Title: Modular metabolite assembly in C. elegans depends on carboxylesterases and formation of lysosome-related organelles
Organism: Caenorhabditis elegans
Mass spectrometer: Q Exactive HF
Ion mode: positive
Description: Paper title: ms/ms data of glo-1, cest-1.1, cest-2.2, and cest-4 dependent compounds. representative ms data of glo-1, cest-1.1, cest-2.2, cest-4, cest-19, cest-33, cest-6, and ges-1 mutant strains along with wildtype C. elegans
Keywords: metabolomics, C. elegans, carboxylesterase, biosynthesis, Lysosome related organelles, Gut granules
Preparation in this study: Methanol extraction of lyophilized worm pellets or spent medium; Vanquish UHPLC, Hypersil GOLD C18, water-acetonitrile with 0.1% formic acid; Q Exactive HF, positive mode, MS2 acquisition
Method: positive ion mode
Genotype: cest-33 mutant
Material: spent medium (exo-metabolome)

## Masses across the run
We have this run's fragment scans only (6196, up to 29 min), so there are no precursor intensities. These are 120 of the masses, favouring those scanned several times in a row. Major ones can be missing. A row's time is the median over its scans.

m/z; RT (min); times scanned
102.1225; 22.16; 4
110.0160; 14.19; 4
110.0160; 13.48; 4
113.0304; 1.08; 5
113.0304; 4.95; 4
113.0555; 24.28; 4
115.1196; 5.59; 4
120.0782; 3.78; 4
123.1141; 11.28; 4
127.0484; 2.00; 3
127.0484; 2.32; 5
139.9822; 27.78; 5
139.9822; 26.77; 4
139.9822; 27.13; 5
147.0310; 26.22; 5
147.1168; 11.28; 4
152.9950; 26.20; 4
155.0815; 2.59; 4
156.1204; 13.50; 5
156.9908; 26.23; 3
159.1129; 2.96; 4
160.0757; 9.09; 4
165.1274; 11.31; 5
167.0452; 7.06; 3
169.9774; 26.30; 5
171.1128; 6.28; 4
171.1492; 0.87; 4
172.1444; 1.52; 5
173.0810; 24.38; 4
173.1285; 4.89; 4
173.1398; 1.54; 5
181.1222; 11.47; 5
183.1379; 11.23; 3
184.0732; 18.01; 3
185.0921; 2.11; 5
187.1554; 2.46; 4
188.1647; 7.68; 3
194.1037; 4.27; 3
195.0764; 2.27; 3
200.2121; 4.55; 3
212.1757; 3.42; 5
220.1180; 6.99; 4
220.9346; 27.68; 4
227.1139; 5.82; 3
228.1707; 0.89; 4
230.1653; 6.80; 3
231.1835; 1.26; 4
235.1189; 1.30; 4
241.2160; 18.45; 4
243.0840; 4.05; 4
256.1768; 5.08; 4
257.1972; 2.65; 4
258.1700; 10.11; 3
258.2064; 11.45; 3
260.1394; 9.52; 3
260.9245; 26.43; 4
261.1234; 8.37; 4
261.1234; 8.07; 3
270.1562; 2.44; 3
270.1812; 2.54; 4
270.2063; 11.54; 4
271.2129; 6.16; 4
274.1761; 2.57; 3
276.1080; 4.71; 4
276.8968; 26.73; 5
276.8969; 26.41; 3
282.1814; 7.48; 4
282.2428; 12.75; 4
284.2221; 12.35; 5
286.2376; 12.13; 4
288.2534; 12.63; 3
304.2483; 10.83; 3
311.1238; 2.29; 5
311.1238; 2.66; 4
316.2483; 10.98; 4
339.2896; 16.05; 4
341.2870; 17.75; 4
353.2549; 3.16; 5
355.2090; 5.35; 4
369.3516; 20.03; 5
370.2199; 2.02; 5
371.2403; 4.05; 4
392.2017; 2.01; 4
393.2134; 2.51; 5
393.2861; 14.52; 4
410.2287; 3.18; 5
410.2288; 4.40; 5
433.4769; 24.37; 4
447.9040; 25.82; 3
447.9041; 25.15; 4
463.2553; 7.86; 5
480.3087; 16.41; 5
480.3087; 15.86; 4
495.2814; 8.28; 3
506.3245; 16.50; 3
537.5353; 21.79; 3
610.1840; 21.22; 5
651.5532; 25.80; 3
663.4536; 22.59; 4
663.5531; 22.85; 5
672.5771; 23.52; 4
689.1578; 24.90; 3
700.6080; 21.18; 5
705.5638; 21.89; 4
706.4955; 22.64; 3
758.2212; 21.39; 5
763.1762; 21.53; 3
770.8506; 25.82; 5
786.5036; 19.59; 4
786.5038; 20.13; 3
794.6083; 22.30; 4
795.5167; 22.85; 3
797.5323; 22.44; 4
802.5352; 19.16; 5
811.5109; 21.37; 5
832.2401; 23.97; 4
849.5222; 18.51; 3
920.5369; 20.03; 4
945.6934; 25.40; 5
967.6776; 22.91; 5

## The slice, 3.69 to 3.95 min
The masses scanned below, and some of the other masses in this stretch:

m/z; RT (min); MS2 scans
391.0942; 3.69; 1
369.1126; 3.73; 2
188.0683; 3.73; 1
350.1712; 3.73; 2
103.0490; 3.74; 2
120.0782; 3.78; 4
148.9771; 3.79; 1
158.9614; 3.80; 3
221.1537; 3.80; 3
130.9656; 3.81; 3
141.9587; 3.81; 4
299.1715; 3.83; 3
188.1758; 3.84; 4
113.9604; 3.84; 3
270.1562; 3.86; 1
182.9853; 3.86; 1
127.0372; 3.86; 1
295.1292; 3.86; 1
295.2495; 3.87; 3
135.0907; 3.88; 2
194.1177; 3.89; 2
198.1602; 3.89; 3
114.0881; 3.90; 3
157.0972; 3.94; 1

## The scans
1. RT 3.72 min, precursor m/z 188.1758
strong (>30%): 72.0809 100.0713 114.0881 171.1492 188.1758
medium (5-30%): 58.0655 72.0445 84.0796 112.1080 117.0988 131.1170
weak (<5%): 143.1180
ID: [M+H]+ of C9H21N3O: N8-Acetylspermidine, CC(=O)NCCCCNCCCN. Confidence 0.96.
Peaks:
  58.0655 C3H8N+
  72.0445 C3H6NO+
  72.0809 C4H10N+
  84.0796 C5H10N+
  131.1170 C6H15N2O+ from *NCCCCNC(C)=O
  143.1180 C7H15N2O+
  171.1492 C9H19N2O+
  188.1758 precursor
Candidates for C9H21N3O [M+H]+, with the chance of each:
  N8-Acetylspermidine, CC(=O)NCCCCNCCCN: 0.96
  something else: 0.04

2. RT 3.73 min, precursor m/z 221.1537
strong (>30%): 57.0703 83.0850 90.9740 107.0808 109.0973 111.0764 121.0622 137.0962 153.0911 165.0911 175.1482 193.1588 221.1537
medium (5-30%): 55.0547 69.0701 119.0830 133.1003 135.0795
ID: C14H21O2+; most likely C14H20O2 as [M+H]+. No structure assigned. Confidence 0.78.
Peaks:
  55.0547 C4H7+
  57.0703 C4H9+
  69.0701 C5H9+
  83.0850 C6H11+
  133.1003 C10H13+
  135.0795 C9H11O+
  137.0962 C9H13O+
  153.0911 C9H13O2+
  165.0911 C10H13O2+
  175.1482 C13H19+
  193.1588 C13H21O+
  221.1537 precursor
Candidates for C14H20O2 [M+H]+, with the chance of each:
  2,6-Di-tert-butyl-1,4-benzoquinone, CC(C)(C)C1=CC(=O)C=C(C(C)(C)C)C1=O: 0.22
  3,5-Di-tert-butyl-o-benzoquinone, CC(C)(C)C1=CC(=O)C(=O)C(C(C)(C)C)=C1: 0.07
  CC(C)(C)C1=CC(=O)C(C(C)(C)C)=CC1=O: 0.05
  something else: 0.66

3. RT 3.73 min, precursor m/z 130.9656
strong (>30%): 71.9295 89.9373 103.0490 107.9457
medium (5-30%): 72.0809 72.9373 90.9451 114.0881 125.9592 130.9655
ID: Likely inorganic or metal-containing ion. Confidence 0.80.

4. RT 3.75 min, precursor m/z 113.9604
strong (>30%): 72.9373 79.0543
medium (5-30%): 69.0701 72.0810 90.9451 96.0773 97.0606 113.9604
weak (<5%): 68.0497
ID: No formula scored well. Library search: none.

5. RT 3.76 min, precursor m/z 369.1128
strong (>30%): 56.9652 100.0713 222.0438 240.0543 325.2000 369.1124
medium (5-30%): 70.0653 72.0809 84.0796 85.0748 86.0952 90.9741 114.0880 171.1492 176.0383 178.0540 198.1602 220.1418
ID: Fragments with one fitting formula: 72.0809 C4H10N+, 70.0653 C4H8N+. No formula scored well. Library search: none.

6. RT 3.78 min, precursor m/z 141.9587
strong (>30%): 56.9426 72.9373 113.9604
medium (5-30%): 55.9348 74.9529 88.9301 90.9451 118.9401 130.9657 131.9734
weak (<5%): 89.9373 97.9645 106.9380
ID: Likely inorganic or metal-containing ion. Confidence 0.80.

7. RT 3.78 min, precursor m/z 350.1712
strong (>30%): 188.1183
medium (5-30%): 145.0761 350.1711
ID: C17H24N3O5+; most likely C17H23N3O5 as [M+H]+. No structure assigned. Confidence 0.78.
Peaks:
  145.0761 C9H9N2+
  188.1183 C11H14N3+
  350.1711 precursor

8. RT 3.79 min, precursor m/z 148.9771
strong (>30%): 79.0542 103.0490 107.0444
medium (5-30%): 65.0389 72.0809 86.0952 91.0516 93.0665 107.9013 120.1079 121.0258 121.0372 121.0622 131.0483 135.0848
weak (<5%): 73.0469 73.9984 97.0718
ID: Probably not a sample metabolite as such: iron adduct ion, FeC2H7NO3+. A better scan would help confirm this. Confidence 0.95.

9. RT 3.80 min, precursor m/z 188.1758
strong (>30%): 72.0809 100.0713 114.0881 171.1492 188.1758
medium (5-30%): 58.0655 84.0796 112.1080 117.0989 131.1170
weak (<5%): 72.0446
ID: Tentative composition C9H22N3O+. The call may need more than this one scan. Confidence 0.75.
Peaks:
  58.0655 C3H8N+
  72.0446 C3H6NO+
  72.0809 C4H10N+
  84.0796 C5H10N+
  131.1170 C6H15N2O+
  171.1492 C9H19N2O+
  188.1758 precursor

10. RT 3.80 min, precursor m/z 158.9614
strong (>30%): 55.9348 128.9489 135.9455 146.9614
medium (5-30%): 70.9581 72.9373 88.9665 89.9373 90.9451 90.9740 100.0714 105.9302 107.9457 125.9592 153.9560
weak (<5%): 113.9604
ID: Likely salt cluster ion. Confidence 0.80.

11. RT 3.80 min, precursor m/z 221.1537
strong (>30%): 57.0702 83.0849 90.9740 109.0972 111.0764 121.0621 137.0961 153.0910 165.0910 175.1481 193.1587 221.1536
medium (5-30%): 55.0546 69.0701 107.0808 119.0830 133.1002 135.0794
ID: C14H21O2+; most likely C14H20O2 as [M+H]+. No structure assigned. Confidence 0.78.
Peaks:
  55.0546 C4H7+
  57.0702 C4H9+
  69.0701 C5H9+
  83.0849 C6H11+
  133.1002 C10H13+
  135.0794 C9H11O+
  137.0961 C9H13O+
  153.0910 C9H13O2+
  165.0910 C10H13O2+
  175.1481 C13H19+
  193.1587 C13H21O+
  221.1536 precursor
Candidates for C14H20O2 [M+H]+, with the chance of each:
  2,6-Di-tert-butyl-1,4-benzoquinone, CC(C)(C)C1=CC(=O)C=C(C(C)(C)C)C1=O: 0.22
  3,5-Di-tert-butyl-o-benzoquinone, CC(C)(C)C1=CC(=O)C(=O)C(C(C)(C)C)=C1: 0.07
  CC(C)(C)C1=CC(=O)C(C(C)(C)C)=CC1=O: 0.05
  something else: 0.66

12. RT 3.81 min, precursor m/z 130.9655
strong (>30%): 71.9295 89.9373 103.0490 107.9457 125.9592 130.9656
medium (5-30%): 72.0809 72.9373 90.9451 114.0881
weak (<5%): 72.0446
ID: Likely inorganic or metal-containing ion. Confidence 0.80.

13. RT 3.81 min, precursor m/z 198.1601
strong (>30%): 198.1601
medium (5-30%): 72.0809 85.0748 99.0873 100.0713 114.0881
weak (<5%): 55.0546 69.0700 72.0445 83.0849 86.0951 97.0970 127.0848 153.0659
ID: Tentative composition C10H20N3O+. Possibly formed in the source.

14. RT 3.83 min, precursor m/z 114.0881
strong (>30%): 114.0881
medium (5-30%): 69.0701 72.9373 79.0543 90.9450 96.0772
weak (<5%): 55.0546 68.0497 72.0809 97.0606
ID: Precursor loses H2O to 96.0772. No formula scored well. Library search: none.

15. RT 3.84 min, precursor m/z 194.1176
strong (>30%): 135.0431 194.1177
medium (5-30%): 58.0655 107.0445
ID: Tentatively (4-carboxyphenyl)methyl-trimethylazanium, C[N+](C)(C)Cc1ccc(C(=O)O)cc1 (C11H16NO2, [M]+). Confidence 0.58.
Peaks:
  58.0655 C3H8N+
  135.0431 C8H7O2+
  194.1177 precursor
Candidates for C11H16NO2 [M]+, with the chance of each:
  (4-carboxyphenyl)methyl-trimethylazanium, C[N+](C)(C)Cc1ccc(C(=O)O)cc1: 0.58
  (3-carboxyphenyl)methyl-trimethylazanium, C[N+](C)(C)Cc1cccc(C(=O)O)c1: 0.06
  something else: 0.36

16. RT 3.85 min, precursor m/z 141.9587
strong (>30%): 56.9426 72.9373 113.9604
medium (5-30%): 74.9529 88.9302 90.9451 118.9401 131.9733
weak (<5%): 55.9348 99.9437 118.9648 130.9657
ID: Likely inorganic or metal-containing ion. Confidence 0.80.

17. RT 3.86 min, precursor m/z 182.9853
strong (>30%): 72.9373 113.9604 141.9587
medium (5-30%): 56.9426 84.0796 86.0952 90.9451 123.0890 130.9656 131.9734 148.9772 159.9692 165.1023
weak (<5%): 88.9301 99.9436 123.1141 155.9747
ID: Likely inorganic or metal-containing ion. Confidence 0.80.

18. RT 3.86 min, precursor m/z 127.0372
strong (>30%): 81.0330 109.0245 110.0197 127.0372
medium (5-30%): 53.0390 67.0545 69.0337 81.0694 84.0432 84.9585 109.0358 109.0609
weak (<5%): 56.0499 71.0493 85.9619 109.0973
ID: Fragments with one fitting formula: 81.0330 C5H5O+. No formula scored well. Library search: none.

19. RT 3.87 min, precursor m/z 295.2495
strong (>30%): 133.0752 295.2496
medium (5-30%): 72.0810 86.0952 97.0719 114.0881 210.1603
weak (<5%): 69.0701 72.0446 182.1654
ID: Fragments with one fitting formula: 72.0810 C4H10N+, 72.0446 C3H6NO+. No formula scored well. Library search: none.

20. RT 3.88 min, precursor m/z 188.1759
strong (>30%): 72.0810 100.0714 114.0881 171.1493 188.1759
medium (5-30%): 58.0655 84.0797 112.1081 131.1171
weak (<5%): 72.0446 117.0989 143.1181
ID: [M+H]+ of C9H21N3O: N8-Acetylspermidine, CC(=O)NCCCCNCCCN. Confidence 0.96. Likely class: Carboximidic acids and derivatives.
Peaks:
  58.0655 C3H8N+
  72.0446 C3H6NO+
  72.0810 C4H10N+
  84.0797 C5H10N+
  131.1171 C6H15N2O+ from *NCCCCNC(C)=O
  143.1181 C7H15N2O+
  171.1493 C9H19N2O+
  188.1759 precursor
Candidates for C9H21N3O [M+H]+, with the chance of each:
  N8-Acetylspermidine, CC(=O)NCCCCNCCCN: 0.96
  something else: 0.04

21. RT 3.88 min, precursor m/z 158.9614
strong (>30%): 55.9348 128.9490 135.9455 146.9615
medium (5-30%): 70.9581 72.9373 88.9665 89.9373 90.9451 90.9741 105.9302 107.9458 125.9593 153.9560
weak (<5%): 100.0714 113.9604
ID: Likely salt cluster ion. Confidence 0.80.

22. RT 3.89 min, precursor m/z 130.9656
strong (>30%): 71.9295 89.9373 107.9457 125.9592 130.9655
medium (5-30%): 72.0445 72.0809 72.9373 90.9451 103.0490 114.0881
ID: Likely inorganic or metal-containing ion. Confidence 0.80.

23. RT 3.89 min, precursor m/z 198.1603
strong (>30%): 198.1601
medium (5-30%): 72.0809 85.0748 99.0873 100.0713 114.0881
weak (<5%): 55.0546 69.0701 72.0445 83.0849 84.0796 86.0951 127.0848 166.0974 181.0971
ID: Tentative composition C10H20N3O+. Possibly formed in the source.

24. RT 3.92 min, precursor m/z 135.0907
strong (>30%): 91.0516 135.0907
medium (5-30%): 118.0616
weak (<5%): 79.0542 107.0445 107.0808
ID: Fragments with one fitting formula: 79.0542 C6H7+. No formula scored well. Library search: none.

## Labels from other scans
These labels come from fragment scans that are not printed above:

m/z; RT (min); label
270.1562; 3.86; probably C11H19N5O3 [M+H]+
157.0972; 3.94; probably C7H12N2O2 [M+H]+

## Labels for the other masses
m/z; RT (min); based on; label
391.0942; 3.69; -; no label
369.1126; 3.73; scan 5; no label
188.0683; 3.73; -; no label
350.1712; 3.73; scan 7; probably C17H23N3O5 [M+H]+
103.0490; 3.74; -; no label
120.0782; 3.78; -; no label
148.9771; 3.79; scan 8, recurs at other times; probably an iron adduct ion (perhaps background, or a peak's tail)
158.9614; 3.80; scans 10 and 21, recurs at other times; probably a salt cluster ion (perhaps background, or a peak's tail)
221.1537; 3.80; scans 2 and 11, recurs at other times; probably C14H20O2 [M+H]+ (perhaps background, or a peak's tail)
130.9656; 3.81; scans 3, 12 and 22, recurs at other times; probably an inorganic or metal-containing ion (perhaps background, or a peak's tail)
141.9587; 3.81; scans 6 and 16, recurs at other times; probably an inorganic or metal-containing ion (perhaps background, or a peak's tail)
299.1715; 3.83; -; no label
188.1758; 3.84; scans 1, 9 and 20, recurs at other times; N8-Acetylspermidine, C9H21N3O [M+H]+ (perhaps background, or a peak's tail)
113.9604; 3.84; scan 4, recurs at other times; no label (perhaps background, or a peak's tail)
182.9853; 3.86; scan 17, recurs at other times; probably an inorganic or metal-containing ion (perhaps background, or a peak's tail)
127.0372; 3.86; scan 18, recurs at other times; no label (perhaps background, or a peak's tail)
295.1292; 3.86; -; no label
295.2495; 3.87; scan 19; no label
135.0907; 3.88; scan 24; no label
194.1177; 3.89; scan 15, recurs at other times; tentatively (4-carboxyphenyl)methyl-trimethylazanium, C11H16NO2 [M]+, usually a lab contaminant (perhaps background, or a peak's tail)
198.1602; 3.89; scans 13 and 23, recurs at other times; tentatively C10H20N3O+ (perhaps background, or a peak's tail)
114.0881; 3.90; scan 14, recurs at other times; no label (perhaps background, or a peak's tail)